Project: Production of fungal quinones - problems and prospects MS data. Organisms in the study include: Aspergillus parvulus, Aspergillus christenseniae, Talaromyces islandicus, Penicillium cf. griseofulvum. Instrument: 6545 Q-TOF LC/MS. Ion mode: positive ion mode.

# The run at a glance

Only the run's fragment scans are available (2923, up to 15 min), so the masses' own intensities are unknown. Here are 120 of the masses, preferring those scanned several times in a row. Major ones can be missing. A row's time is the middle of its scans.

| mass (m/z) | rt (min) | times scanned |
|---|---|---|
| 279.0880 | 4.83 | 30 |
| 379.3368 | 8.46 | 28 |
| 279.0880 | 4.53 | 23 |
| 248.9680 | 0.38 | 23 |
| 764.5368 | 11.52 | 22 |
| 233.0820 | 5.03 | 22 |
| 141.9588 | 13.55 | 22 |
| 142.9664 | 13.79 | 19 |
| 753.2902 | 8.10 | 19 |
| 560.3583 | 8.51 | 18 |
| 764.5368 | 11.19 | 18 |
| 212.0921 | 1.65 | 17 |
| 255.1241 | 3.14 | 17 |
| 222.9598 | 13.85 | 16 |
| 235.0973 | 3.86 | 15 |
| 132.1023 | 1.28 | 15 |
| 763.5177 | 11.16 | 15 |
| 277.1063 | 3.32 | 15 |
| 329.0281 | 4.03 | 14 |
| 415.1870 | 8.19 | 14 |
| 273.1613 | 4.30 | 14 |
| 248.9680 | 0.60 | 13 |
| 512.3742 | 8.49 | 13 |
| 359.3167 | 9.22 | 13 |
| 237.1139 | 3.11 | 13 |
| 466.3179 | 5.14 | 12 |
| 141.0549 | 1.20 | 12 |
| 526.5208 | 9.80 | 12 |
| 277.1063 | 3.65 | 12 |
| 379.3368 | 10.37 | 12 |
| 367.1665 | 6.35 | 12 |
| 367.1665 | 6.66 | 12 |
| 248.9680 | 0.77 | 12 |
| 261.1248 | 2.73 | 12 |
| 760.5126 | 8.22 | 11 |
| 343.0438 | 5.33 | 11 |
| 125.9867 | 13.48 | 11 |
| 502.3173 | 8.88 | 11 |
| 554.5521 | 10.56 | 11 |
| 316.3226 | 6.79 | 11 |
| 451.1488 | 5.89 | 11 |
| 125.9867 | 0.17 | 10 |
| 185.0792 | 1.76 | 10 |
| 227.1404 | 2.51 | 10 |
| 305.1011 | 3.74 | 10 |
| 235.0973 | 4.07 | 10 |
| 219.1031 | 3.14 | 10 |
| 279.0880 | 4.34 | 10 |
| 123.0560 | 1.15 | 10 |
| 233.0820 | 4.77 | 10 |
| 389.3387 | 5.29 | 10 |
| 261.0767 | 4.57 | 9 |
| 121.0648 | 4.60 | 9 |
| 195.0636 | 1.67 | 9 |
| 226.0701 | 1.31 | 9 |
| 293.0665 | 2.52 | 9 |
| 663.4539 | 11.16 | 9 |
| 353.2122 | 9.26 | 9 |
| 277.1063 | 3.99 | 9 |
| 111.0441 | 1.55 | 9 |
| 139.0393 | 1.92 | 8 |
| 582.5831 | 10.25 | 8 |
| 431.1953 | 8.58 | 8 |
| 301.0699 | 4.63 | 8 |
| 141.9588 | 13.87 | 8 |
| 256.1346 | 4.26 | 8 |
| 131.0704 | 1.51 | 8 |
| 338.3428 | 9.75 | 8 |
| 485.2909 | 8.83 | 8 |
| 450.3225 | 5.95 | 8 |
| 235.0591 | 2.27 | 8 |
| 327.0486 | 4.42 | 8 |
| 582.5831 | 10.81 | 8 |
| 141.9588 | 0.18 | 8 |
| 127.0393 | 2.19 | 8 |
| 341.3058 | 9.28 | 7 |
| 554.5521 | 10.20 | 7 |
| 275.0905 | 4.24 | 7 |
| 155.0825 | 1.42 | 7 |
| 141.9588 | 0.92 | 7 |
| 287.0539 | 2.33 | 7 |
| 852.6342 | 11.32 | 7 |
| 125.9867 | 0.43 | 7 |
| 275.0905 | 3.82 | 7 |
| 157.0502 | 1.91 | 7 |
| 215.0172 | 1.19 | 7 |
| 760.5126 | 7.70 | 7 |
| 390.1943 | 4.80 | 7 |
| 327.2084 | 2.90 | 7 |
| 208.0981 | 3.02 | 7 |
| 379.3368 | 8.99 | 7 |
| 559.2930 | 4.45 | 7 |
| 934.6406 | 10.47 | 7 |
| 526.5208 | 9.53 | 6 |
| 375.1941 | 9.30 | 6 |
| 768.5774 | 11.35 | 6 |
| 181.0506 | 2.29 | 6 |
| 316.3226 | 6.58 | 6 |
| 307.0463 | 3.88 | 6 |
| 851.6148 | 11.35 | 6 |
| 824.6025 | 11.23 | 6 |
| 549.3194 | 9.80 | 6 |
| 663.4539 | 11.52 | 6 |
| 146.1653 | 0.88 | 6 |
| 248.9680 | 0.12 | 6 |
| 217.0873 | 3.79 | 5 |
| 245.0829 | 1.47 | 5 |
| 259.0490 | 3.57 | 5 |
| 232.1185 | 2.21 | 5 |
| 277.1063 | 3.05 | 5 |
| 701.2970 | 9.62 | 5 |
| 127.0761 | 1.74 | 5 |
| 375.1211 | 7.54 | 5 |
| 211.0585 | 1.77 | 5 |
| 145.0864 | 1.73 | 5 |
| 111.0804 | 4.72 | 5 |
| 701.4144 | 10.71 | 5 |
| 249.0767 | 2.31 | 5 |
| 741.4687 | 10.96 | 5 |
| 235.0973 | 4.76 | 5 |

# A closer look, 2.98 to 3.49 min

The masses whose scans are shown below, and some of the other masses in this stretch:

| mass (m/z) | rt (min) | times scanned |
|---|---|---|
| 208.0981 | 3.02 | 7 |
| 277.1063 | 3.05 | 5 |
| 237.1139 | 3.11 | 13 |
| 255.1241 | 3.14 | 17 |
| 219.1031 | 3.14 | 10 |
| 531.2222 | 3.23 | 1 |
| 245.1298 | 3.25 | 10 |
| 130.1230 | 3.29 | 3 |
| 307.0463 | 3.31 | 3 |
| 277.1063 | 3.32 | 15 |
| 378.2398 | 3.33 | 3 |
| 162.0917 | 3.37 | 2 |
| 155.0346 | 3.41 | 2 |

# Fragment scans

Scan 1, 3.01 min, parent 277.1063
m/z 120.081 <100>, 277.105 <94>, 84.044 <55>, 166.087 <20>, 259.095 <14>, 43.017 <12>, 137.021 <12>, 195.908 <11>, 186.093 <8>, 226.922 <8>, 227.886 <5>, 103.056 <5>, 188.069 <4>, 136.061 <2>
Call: Neutral losses: H2O to 259.095. By mass alone: 120.081 C8H10N+, 84.044 C4H6NO+, 43.017 C2H3O+. Commonly read as 120.081 (phenylalanine immonium), 84.044 (glutamate or glutamine fragment), though other structures fit.

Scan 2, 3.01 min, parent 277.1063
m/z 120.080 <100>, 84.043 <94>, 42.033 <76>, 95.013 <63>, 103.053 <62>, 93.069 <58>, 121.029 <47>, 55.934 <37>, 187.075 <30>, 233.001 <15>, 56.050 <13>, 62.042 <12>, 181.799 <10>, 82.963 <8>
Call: By mass alone: 120.080 C8H10N+, 103.053 C8H7+, 95.013 C5H3O2+, 84.043 C4H6NO+, 42.033 C2H4N+. Commonly read as 120.080 (phenylalanine immonium), 84.043 (glutamate or glutamine fragment), though other structures fit.

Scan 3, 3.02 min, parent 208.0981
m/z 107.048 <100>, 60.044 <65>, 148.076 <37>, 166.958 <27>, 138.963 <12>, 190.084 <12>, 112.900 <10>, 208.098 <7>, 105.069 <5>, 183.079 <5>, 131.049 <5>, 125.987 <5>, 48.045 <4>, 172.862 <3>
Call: Fragment formulas: 148.076 C9H10NO+, 107.048 C7H7O+, 105.069 C8H9+, 60.044 C2H6NO+. [M+H]+ of C11H13NO3; best candidate, uncertain: 3-acetamido-3-phenylpropanoic acid, CC(=O)NC(CC(=O)O)c1ccccc1.
Candidates for C11H13NO3 [M+H]+, with the chance of each:
57% 3-acetamido-3-phenylpropanoic acid, CC(=O)NC(CC(=O)O)c1ccccc1
43% other

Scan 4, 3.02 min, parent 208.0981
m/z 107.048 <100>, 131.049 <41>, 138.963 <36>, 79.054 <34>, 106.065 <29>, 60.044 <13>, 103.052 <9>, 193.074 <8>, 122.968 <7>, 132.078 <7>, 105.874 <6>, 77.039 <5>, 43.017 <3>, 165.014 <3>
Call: Peaks explained: 131.049 C9H7O+, 107.048 C7H7O+, 106.065 C7H8N+, 79.054 C6H7+, 77.039 C6H5+, 60.044 C2H6NO+. Likely 3-acetamido-3-phenylpropanoic acid, CC(=O)NC(CC(=O)O)c1ccccc1 (C11H13NO3, [M+H]+).
Candidates for C11H13NO3 [M+H]+, with the chance of each:
74% 3-acetamido-3-phenylpropanoic acid, CC(=O)NC(CC(=O)O)c1ccccc1
26% other

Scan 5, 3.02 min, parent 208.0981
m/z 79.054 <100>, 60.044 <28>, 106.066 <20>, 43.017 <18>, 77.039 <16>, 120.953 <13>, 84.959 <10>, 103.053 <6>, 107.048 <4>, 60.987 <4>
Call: Assigned product ions: 106.066 C7H8N+, 79.054 C6H7+, 77.039 C6H5+, 60.044 C2H6NO+, 43.017 C2H3O+. [M+H]+ of C11H13NO3; best candidate, uncertain: 3-acetamido-3-phenylpropanoic acid, CC(=O)NC(CC(=O)O)c1ccccc1.
Candidates for C11H13NO3 [M+H]+, with the chance of each:
61% 3-acetamido-3-phenylpropanoic acid, CC(=O)NC(CC(=O)O)c1ccccc1
39% other

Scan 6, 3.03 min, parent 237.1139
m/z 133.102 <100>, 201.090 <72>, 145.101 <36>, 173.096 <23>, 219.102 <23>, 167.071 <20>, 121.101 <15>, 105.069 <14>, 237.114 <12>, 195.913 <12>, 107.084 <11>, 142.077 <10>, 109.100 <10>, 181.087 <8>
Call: Assigned product ions: 201.090 C13H13O2+, 173.096 C12H13O+, 145.101 C11H13+, 133.102 C10H13+. Likely formula C13H16O4 ([M+H]+, ion C13H17O4+).

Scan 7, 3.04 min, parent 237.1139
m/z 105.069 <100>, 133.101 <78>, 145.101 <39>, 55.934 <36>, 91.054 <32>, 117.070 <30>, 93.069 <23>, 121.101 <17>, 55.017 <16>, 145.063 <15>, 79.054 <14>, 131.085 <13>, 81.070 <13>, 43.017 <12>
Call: Fragments: 145.101 C11H13+, 133.101 C10H13+, 105.069 C8H9+. Likely formula C13H16O4 ([M+H]+, ion C13H17O4+).

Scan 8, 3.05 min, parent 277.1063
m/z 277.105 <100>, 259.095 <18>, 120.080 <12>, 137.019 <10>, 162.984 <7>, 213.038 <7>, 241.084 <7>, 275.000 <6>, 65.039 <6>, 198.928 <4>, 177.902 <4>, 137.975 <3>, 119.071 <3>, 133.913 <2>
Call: Neutral losses: 2 H2O to 241.084. By mass alone: 120.080 C8H10N+, 65.039 C5H5+. Commonly read as 120.080 (phenylalanine immonium), though other structures fit.

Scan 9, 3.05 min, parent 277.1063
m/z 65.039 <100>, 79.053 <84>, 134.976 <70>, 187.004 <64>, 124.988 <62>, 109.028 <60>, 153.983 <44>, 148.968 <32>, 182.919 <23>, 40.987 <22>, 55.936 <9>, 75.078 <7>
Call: Best ion formula, uncertain: C15H17O5+. This scan alone may not settle the call.

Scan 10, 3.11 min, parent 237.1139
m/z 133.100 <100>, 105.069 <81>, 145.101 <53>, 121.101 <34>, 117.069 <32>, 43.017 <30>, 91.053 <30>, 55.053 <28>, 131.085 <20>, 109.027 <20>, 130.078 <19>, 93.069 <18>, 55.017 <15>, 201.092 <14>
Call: Fragment formulas: 145.101 C11H13+, 133.100 C10H13+, 121.101 C9H13+, 117.069 C9H9+, 105.069 C8H9+, 43.017 C2H3O+. Likely formula C13H16O4 ([M+H]+, ion C13H17O4+).

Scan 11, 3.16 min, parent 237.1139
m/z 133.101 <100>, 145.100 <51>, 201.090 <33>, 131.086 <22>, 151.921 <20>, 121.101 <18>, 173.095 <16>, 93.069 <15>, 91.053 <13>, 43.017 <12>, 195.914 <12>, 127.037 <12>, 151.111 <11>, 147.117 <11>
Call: Likely formula C13H16O4 ([M+H]+, ion C13H17O4+).

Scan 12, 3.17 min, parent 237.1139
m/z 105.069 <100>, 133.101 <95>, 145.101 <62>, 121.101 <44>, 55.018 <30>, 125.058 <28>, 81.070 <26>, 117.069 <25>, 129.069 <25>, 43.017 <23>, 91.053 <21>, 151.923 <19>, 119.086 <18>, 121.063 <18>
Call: Fragments: 145.101 C11H13+, 133.101 C10H13+, 105.069 C8H9+. Likely formula C13H16O4 ([M+H]+, ion C13H17O4+).

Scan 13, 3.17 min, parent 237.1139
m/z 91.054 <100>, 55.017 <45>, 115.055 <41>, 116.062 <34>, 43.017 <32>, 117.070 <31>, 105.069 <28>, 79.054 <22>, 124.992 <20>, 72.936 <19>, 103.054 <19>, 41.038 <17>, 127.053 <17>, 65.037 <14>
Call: Fragments: 117.070 C9H9+, 115.055 C9H7+, 105.069 C8H9+, 91.054 C7H7+, 55.017 C3H3O+, 43.017 C2H3O+. Likely formula C13H16O4 ([M+H]+, ion C13H17O4+).

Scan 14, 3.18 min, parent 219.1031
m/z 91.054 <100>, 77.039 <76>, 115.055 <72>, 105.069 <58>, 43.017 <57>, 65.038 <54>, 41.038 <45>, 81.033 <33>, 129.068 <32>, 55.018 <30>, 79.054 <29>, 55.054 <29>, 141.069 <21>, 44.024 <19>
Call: By mass alone: 115.055 C9H7+, 77.039 C6H5+, 65.038 C5H5+, 43.017 C2H3O+, 41.038 C3H5+.

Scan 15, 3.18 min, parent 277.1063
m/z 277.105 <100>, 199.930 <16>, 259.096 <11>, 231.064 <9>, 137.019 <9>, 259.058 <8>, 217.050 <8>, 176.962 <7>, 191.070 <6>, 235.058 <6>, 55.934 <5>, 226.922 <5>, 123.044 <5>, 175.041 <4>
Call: Ion formula C15H17O5+; adduct and structure open. This scan alone may not settle the call.

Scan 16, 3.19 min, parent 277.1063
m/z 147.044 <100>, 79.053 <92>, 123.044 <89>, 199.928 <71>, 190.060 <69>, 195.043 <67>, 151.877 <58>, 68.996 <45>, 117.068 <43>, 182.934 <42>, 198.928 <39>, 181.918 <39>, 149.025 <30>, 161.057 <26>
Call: Best ion formula, uncertain: C15H17O5+. This scan alone may not settle the call.

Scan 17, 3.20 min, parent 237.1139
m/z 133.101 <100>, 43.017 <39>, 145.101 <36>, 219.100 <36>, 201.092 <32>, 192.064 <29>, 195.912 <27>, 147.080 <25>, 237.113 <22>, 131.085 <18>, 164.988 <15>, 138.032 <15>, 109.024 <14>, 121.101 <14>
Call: Best ion formula, uncertain: C13H17O4+.

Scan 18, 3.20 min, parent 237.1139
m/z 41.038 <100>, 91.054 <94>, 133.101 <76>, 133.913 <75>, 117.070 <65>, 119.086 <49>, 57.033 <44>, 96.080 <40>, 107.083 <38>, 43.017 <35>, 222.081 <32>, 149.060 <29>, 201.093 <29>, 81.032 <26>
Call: Peaks explained: 133.101 C10H13+, 117.070 C9H9+, 91.054 C7H7+, 41.038 C3H5+. Best ion formula, uncertain: C13H17O4+.

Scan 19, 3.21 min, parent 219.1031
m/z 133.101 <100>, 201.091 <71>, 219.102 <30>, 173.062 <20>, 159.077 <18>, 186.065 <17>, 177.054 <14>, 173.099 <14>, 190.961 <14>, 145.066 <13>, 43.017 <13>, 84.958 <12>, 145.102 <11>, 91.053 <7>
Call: Best ion formula, uncertain: C13H15O3+. This scan alone may not settle the call.

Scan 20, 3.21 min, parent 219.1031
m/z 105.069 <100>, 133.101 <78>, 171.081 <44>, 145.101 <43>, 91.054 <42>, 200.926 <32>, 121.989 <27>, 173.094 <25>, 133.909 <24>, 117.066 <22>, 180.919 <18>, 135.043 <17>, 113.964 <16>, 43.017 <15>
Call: Assigned ions: 133.101 C10H13+, 105.069 C8H9+. Best ion formula, uncertain: C13H15O3+.

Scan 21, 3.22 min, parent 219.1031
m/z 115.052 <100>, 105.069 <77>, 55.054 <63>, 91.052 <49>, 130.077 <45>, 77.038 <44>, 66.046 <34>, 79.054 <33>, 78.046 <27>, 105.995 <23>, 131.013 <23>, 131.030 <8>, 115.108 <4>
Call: Peaks explained: 105.069 C8H9+, 79.054 C6H7+, 77.038 C6H5+, 55.054 C4H7+. Best ion formula, uncertain: C13H15O3+.

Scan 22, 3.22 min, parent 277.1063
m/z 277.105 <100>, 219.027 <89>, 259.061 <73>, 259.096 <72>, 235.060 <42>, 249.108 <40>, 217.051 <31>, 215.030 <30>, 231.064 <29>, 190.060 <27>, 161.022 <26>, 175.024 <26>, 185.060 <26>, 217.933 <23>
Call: Best ion formula, uncertain: C15H17O5+. This scan alone may not settle the call.

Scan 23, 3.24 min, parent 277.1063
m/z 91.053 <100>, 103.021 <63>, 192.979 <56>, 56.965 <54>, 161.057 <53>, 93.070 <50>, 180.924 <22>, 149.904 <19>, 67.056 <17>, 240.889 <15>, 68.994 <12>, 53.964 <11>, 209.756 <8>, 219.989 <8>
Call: Best ion formula, uncertain: C15H17O5+. This scan alone may not settle the call. Much of the strong signal is not assigned to this ion.

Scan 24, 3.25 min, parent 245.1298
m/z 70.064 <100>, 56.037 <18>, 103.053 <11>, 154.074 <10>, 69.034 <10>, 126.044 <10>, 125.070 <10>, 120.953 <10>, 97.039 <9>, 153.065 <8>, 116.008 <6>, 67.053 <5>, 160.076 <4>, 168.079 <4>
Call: Assigned ions: 153.065 C7H9N2O2+, 125.070 C6H9N2O+, 97.039 C4H5N2O+, 70.064 C4H8N+, 69.034 C4H5O+, 67.053 C5H7+. Likely cyclo(L-Phe-D-Pro), O=C1NC(Cc2ccccc2)C(=O)N2CCCC12 or a close isomer (C14H16N2O2, [M+H]+).

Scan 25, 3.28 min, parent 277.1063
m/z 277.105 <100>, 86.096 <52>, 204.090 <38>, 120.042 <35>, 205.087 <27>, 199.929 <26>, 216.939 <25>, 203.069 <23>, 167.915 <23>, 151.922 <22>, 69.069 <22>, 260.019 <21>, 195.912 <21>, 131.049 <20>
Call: By mass alone: 86.096 C5H12N+, 69.069 C5H9+. Commonly read as 86.096 (leucine or isoleucine immonium), though other structures fit.

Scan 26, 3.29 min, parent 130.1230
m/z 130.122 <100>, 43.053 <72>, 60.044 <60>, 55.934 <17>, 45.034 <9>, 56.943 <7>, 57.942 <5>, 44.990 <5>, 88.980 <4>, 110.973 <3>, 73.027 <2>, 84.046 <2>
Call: Fragment formulas: 60.044 C2H6NO+, 45.034 C2H5O+, 43.053 C3H7+. Likely formula C7H15NO ([M+H]+, ion C7H16NO+).

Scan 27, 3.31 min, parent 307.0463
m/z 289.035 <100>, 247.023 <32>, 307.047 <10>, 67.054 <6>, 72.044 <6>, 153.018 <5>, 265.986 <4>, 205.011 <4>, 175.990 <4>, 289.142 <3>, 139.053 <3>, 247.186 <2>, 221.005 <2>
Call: Best ion formula, uncertain: C14H11O8+. This scan alone may not settle the call.

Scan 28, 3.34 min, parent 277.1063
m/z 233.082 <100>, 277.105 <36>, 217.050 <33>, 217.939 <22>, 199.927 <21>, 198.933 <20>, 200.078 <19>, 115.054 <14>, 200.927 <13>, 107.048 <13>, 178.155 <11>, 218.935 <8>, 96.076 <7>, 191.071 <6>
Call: Best ion formula, uncertain: C15H17O5+. This scan alone may not settle the call.

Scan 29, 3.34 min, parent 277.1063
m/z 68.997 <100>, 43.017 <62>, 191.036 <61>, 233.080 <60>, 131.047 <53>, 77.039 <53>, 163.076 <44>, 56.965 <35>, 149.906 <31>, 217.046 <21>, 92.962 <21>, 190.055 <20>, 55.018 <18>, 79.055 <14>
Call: Best ion formula, uncertain: C15H17O5+. This scan alone may not settle the call.

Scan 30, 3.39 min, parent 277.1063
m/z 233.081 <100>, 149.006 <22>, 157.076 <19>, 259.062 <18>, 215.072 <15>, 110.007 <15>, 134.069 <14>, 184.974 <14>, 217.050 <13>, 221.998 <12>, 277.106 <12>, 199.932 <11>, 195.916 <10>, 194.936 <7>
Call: Best ion formula, uncertain: C15H17O5+. This scan alone may not settle the call.

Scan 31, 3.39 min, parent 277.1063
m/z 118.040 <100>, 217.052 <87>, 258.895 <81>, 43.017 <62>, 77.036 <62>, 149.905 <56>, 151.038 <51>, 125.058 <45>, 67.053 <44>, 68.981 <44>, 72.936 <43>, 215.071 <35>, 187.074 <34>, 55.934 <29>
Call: Best ion formula, uncertain: C15H17O5+. This scan alone may not settle the call.

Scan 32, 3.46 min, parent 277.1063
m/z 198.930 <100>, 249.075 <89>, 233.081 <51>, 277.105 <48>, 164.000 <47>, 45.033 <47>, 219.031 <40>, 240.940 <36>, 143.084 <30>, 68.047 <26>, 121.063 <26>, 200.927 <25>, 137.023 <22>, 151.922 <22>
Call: By mass alone: 45.033 C2H5O+.

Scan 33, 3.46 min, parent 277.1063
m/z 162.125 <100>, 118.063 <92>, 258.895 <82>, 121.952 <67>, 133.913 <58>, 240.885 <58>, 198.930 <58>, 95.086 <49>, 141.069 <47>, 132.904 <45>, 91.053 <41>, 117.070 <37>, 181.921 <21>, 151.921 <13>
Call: By mass alone: 141.069 C11H9+, 117.070 C9H9+, 95.086 C7H11+.

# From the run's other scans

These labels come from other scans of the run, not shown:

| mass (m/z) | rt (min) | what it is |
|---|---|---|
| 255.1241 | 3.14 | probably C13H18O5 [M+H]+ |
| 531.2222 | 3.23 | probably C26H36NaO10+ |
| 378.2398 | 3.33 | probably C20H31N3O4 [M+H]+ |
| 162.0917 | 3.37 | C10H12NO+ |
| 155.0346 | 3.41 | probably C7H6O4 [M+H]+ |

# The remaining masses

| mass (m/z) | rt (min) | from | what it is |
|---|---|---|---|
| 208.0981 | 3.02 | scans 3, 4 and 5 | likely 3-acetamido-3-phenylpropanoic acid, C11H13NO3 [M+H]+ |
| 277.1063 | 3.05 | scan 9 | tentatively C15H17O5+ |
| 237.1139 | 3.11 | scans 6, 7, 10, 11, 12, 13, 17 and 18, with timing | probably [M+H-H2O]+ of the molecule that gives 255.1241 (C13H18O5) |
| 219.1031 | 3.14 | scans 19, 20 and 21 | tentatively C13H15O3+ |
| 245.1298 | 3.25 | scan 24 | likely cyclo(L-Phe-D-Pro) or an isomer, C14H16N2O2 [M+H]+ |
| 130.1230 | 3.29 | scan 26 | probably C7H15NO [M+H]+ |
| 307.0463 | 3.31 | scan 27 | tentatively C14H11O8+ |
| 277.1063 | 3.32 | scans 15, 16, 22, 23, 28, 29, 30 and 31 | probably C15H17O5+ |

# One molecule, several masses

- At 3.14 min, 2 masses probably come from one molecule, C13H18O5: 255.1241 [M+H]+ and 237.1139 [M+H-H2O]+.